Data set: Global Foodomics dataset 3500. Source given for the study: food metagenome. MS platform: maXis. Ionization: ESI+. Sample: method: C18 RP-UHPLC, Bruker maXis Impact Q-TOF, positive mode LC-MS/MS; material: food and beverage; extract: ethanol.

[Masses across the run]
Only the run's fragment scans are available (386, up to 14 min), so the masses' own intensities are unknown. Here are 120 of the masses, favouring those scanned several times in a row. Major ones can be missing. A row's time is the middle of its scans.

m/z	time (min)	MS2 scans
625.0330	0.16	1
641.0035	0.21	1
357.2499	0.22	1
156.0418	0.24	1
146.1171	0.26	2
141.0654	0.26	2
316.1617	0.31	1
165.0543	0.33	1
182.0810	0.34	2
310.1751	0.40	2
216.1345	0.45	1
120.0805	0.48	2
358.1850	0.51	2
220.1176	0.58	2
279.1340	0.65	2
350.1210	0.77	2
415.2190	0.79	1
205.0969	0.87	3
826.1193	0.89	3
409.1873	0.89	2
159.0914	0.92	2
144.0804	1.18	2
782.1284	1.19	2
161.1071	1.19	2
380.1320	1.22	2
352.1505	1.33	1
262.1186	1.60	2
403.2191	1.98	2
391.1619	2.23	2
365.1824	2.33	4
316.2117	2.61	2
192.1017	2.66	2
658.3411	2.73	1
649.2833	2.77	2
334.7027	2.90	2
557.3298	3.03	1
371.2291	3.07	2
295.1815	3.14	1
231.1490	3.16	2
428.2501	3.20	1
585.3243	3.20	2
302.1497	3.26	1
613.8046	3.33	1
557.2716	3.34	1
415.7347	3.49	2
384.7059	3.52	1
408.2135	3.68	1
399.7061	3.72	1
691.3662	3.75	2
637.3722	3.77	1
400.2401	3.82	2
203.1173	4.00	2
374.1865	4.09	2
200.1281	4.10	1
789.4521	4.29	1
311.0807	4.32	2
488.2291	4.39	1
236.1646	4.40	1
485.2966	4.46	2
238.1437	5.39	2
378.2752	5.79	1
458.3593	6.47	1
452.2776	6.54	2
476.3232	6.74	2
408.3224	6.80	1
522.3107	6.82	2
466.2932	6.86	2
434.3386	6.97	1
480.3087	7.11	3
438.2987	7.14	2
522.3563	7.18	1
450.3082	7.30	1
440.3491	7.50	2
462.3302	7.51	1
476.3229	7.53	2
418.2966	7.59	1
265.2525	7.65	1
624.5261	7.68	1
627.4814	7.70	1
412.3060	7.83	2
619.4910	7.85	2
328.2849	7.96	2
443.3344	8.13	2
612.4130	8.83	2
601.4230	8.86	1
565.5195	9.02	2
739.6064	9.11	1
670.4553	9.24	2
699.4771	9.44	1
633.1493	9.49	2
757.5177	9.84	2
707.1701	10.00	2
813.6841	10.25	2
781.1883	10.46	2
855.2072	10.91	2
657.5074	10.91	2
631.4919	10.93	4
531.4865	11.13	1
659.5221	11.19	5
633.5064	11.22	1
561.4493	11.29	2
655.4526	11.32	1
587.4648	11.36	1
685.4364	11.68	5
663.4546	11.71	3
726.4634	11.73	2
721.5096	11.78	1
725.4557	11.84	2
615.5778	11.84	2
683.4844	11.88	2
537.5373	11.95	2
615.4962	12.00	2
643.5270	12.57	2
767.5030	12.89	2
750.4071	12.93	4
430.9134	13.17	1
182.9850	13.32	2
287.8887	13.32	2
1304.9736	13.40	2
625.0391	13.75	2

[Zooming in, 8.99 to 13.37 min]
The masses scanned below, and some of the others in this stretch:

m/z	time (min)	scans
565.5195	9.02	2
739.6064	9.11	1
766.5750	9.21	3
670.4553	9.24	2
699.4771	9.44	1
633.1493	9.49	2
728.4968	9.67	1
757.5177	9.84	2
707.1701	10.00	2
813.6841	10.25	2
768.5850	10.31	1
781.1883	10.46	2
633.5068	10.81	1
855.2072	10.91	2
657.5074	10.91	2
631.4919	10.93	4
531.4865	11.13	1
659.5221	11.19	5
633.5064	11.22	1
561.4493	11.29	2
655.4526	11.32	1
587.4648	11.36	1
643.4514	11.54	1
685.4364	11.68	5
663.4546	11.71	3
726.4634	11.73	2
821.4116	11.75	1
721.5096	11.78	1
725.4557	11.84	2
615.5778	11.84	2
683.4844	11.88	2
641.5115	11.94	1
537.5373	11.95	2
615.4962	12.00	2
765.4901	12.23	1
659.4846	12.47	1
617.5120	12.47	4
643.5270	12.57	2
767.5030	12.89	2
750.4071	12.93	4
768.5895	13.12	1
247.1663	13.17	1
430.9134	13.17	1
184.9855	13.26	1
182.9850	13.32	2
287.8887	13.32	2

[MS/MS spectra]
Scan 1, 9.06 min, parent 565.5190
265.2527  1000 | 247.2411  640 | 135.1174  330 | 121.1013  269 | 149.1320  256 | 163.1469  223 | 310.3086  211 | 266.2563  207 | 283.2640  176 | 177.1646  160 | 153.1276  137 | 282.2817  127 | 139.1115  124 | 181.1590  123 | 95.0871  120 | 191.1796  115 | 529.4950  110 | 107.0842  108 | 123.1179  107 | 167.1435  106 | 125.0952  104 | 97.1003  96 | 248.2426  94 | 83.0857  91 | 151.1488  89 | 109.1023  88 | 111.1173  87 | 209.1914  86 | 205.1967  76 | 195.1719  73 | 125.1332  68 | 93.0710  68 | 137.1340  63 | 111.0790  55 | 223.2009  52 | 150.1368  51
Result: Ion formula C36H69O4+; adduct and structure open. Estimated probability 1.00. Likely class: Fatty Acyls.
Peak formulas, by exact mass:
  83.0857 C6H11+
  97.1003 C7H13+
  111.1173 C8H15+
  121.1013 C9H13+
  125.0952 C8H13O+
  125.1332 C9H17+
  135.1174 C10H15+
  139.1115 C9H15O+
  149.1320 C11H17+
  151.1488 C11H19+
  153.1276 C10H17O+
  163.1469 C12H19+
  167.1435 C11H19O+
  181.1590 C12H21O+
  191.1796 C14H23+
  247.2411 C18H31+
  265.2527 C18H33O+
  283.2640 C18H35O2+
  529.4950 C36H65O2+ (loss of 2 H2O)

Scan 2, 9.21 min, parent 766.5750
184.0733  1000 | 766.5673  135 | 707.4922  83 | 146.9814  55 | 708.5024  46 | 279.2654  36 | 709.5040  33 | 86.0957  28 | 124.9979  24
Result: Ion formula C44H81NO7P+; adduct and structure open. Estimated probability 1.00. Likely class: Glycerophospholipids.
Peak formulas, by exact mass:
  184.0733 C5H15NO4P+
  766.5673 C44H81NO7P+ precursor

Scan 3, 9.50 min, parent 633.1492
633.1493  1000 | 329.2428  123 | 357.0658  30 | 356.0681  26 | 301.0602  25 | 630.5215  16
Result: Reads as siloxane background ion. This scan alone may not settle the call. Estimated probability 0.93.

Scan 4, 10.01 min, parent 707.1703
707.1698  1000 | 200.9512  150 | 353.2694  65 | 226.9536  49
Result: Reads as siloxane background ion. This scan alone may not settle the call. Estimated probability 0.93.

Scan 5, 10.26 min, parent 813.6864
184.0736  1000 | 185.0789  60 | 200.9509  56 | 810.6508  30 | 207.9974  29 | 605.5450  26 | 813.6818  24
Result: sphingomyelin; SM 42:2;O2; C47H93N2O6P; [M+H]+. Sum composition; the individual chains are not resolved.
Peak formulas, by exact mass:
  184.0736 C5H15NO4P+
  813.6818 C47H94N2O6P+ precursor

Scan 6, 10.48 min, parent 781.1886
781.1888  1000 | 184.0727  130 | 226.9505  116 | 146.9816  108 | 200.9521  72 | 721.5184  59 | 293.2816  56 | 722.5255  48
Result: Reads as siloxane background ion. This scan alone may not settle the call. Estimated probability 0.93.

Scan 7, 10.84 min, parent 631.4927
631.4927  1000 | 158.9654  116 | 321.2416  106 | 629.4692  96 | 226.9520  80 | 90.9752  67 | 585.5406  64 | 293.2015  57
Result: Ion formula C37H68NaO6+; adduct and structure open. This scan alone may not settle the call.

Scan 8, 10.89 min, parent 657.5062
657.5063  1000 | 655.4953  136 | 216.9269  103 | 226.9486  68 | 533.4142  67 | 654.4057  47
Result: Tentative composition C39H70NaO6+.

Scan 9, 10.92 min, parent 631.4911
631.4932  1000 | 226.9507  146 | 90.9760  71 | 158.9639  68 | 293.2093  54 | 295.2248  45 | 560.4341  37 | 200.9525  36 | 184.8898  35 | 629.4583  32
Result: Ion formula C37H68NaO6+; adduct and structure open. This scan alone may not settle the call.

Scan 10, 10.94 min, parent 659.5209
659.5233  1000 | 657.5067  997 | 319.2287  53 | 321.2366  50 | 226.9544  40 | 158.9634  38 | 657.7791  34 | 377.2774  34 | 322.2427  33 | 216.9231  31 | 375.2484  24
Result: Ion formula C39H72NaO6+; adduct and structure open. This scan alone may not settle the call.

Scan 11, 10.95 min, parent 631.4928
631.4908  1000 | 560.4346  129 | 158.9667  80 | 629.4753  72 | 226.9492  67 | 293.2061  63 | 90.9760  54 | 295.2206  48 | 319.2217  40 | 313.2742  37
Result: Tentative composition C37H68NaO6+. This scan alone may not settle the call.

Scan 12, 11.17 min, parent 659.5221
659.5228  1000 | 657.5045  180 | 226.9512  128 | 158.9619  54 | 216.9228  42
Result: Tentative composition C39H72NaO6+. This scan alone may not settle the call.

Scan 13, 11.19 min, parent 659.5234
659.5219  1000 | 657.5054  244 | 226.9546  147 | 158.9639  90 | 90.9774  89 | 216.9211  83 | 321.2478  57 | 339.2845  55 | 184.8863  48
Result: Tentative composition C39H72NaO6+. This scan alone may not settle the call.

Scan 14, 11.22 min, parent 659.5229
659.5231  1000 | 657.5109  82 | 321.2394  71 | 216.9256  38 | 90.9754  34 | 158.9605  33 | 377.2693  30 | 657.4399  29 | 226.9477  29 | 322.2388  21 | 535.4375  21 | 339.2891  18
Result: Ion formula C39H72NaO6+; adduct and structure open. This scan alone may not settle the call.

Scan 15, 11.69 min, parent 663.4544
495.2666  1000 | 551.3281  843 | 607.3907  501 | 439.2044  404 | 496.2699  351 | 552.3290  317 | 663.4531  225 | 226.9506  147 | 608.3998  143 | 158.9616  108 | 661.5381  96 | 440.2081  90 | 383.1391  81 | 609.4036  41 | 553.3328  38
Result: C42H63O4P, seen as [M+H]+. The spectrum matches Tris(2,4-di-tert-butylphenyl)phosphate, CC(C)(C)c1ccc(OP(=O)(Oc2ccc(C(C)(C)C)cc2C(C)(C)C)Oc2ccc(C(C)(C)C)cc2C(C)(C)C)c(C(C)(C)C)c1 (MSI level 2).
Peak formulas, by exact mass:
  383.1391 C22H24O4P+
  439.2044 C26H32O4P+
  495.2666 C30H40O4P+ (loss of C12H24)
  551.3281 C34H48O4P+ (loss of C8H16)
  607.3907 C38H56O4P+ (loss of C4H8)
  608.3998 C38H57O4P+•
  663.4531 C42H64O4P+ precursor

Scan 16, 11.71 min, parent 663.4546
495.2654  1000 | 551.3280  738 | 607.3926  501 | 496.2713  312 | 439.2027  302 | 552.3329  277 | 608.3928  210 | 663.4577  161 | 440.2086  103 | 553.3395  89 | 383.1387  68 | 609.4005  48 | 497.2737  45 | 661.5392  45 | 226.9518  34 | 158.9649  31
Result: Level 2: Tris(2,4-di-tert-butylphenyl)phosphate | C42H63O4P | [M+H]+ | CC(C)(C)c1ccc(OP(=O)(Oc2ccc(C(C)(C)C)cc2C(C)(C)C)Oc2ccc(C(C)(C)C)cc2C(C)(C)C)c(C(C)(C)C)c1. Class: Organic acids and derivatives / Organic phosphoric acids and derivatives.
Peak formulas, by exact mass:
  383.1387 C22H24O4P+
  439.2027 C26H32O4P+
  495.2654 C30H40O4P+ (loss of C12H24)
  551.3280 C34H48O4P+ (loss of C8H16)
  553.3395 C34H50O4P+ (loss of C8H14)
  607.3926 C38H56O4P+ (loss of C4H8)
  663.4577 C42H64O4P+ precursor

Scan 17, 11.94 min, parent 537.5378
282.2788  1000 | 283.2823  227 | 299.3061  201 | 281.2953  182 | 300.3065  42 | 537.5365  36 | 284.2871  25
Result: [M+H]+ of C34H68N2O2; a weak lead is N-[2-(hexadecanoylamino)ethyl]hexadecanamide, CCCCCCCCCCCCCCCC(=O)NCCNC(=O)CCCCCCCCCCCCCCC or something close to it. Estimated probability 0.68.
Peak formulas, by exact mass:
  281.2953 C18H37N2+
  282.2788 C18H36NO+
  299.3061 C18H39N2O+
  537.5365 C34H69N2O2+ precursor

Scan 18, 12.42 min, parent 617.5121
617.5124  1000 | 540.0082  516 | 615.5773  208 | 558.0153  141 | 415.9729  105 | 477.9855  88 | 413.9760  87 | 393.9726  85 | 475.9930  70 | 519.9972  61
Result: Reads as inorganic or metal-containing ion. This scan alone may not settle the call. Estimated probability 0.78.

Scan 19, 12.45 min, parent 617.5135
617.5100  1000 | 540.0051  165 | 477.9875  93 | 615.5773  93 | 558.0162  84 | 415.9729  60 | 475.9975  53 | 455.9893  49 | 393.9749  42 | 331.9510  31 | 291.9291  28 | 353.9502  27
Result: Reads as inorganic or metal-containing ion. This scan alone may not settle the call. Estimated probability 0.78.

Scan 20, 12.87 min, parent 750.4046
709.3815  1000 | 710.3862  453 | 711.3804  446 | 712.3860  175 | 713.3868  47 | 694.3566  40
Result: Formula candidates: C37H61NNaO13+ 0.11. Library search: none.

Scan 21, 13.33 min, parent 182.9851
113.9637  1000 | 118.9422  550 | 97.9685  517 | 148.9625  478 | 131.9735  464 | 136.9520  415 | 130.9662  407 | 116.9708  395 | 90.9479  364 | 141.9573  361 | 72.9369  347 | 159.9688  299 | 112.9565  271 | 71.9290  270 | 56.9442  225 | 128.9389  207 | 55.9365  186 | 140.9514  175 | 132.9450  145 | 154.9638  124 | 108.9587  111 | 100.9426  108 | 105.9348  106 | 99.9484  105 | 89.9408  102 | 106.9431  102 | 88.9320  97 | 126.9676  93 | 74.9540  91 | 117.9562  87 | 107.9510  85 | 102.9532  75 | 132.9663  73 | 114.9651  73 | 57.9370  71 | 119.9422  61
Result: Reads as inorganic or metal-containing ion. Estimated probability 0.80.

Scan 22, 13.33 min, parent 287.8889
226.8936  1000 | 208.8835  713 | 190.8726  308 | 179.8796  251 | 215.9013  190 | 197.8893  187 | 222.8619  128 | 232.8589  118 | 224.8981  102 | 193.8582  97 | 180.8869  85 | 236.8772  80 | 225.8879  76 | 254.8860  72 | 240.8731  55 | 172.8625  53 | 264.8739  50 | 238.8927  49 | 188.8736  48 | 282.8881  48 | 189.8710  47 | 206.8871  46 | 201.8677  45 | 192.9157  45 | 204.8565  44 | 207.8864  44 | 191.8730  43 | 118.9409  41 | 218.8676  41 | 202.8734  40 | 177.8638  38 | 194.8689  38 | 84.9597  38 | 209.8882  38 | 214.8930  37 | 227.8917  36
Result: Reads as inorganic or metal-containing ion. Estimated probability 0.80.

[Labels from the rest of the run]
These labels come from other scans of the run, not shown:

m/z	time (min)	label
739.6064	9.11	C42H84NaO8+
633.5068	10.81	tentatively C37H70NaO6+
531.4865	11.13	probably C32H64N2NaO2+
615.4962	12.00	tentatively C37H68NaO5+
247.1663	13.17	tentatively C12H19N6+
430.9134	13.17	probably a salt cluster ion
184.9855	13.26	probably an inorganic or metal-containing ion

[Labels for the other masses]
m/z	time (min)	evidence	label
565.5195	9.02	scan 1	C36H69O4+
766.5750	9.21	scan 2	C44H81NO7P+
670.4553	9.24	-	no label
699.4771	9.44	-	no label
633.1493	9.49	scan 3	probably a siloxane background ion
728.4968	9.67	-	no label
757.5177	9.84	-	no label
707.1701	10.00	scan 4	probably a siloxane background ion
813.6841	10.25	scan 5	SM 42:2;O2, C47H93N2O6P [M+H]+
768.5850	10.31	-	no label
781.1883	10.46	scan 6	probably a siloxane background ion
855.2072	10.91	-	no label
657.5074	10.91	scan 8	tentatively C39H70NaO6+
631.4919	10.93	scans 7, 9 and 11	probably C37H68NaO6+
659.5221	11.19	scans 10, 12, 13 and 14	probably C39H72NaO6+
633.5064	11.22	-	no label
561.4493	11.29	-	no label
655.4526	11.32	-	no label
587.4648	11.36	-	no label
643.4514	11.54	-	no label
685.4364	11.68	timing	probably [M+Na]+ of the molecule that gives 663.4546 (putatively Tris(2,4-di-tert-butylphenyl)phosphate), usually a lab contaminant
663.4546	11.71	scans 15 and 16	putatively Tris(2,4-di-tert-butylphenyl)phosphate, C42H63O4P [M+H]+, usually a lab contaminant
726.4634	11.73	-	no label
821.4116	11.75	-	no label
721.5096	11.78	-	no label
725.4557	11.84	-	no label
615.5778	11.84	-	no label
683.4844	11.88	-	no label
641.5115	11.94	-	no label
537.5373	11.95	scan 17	tentatively N-[2-(hexadecanoylamino)ethyl]hexadecanamide or an isomer, C34H68N2O2 [M+H]+, usually a lab contaminant
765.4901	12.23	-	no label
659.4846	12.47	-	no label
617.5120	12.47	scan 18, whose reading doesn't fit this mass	no label
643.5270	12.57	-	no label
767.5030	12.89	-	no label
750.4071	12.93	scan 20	no label
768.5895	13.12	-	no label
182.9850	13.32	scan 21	probably an inorganic or metal-containing ion
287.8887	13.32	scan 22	probably an inorganic or metal-containing ion

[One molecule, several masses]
- At 11.71 min, 2 masses probably come from one molecule, putatively Tris(2,4-di-tert-butylphenyl)phosphate (C42H63O4P), usually a lab contaminant: 663.4546 [M+H]+ and 685.4364 [M+Na]+.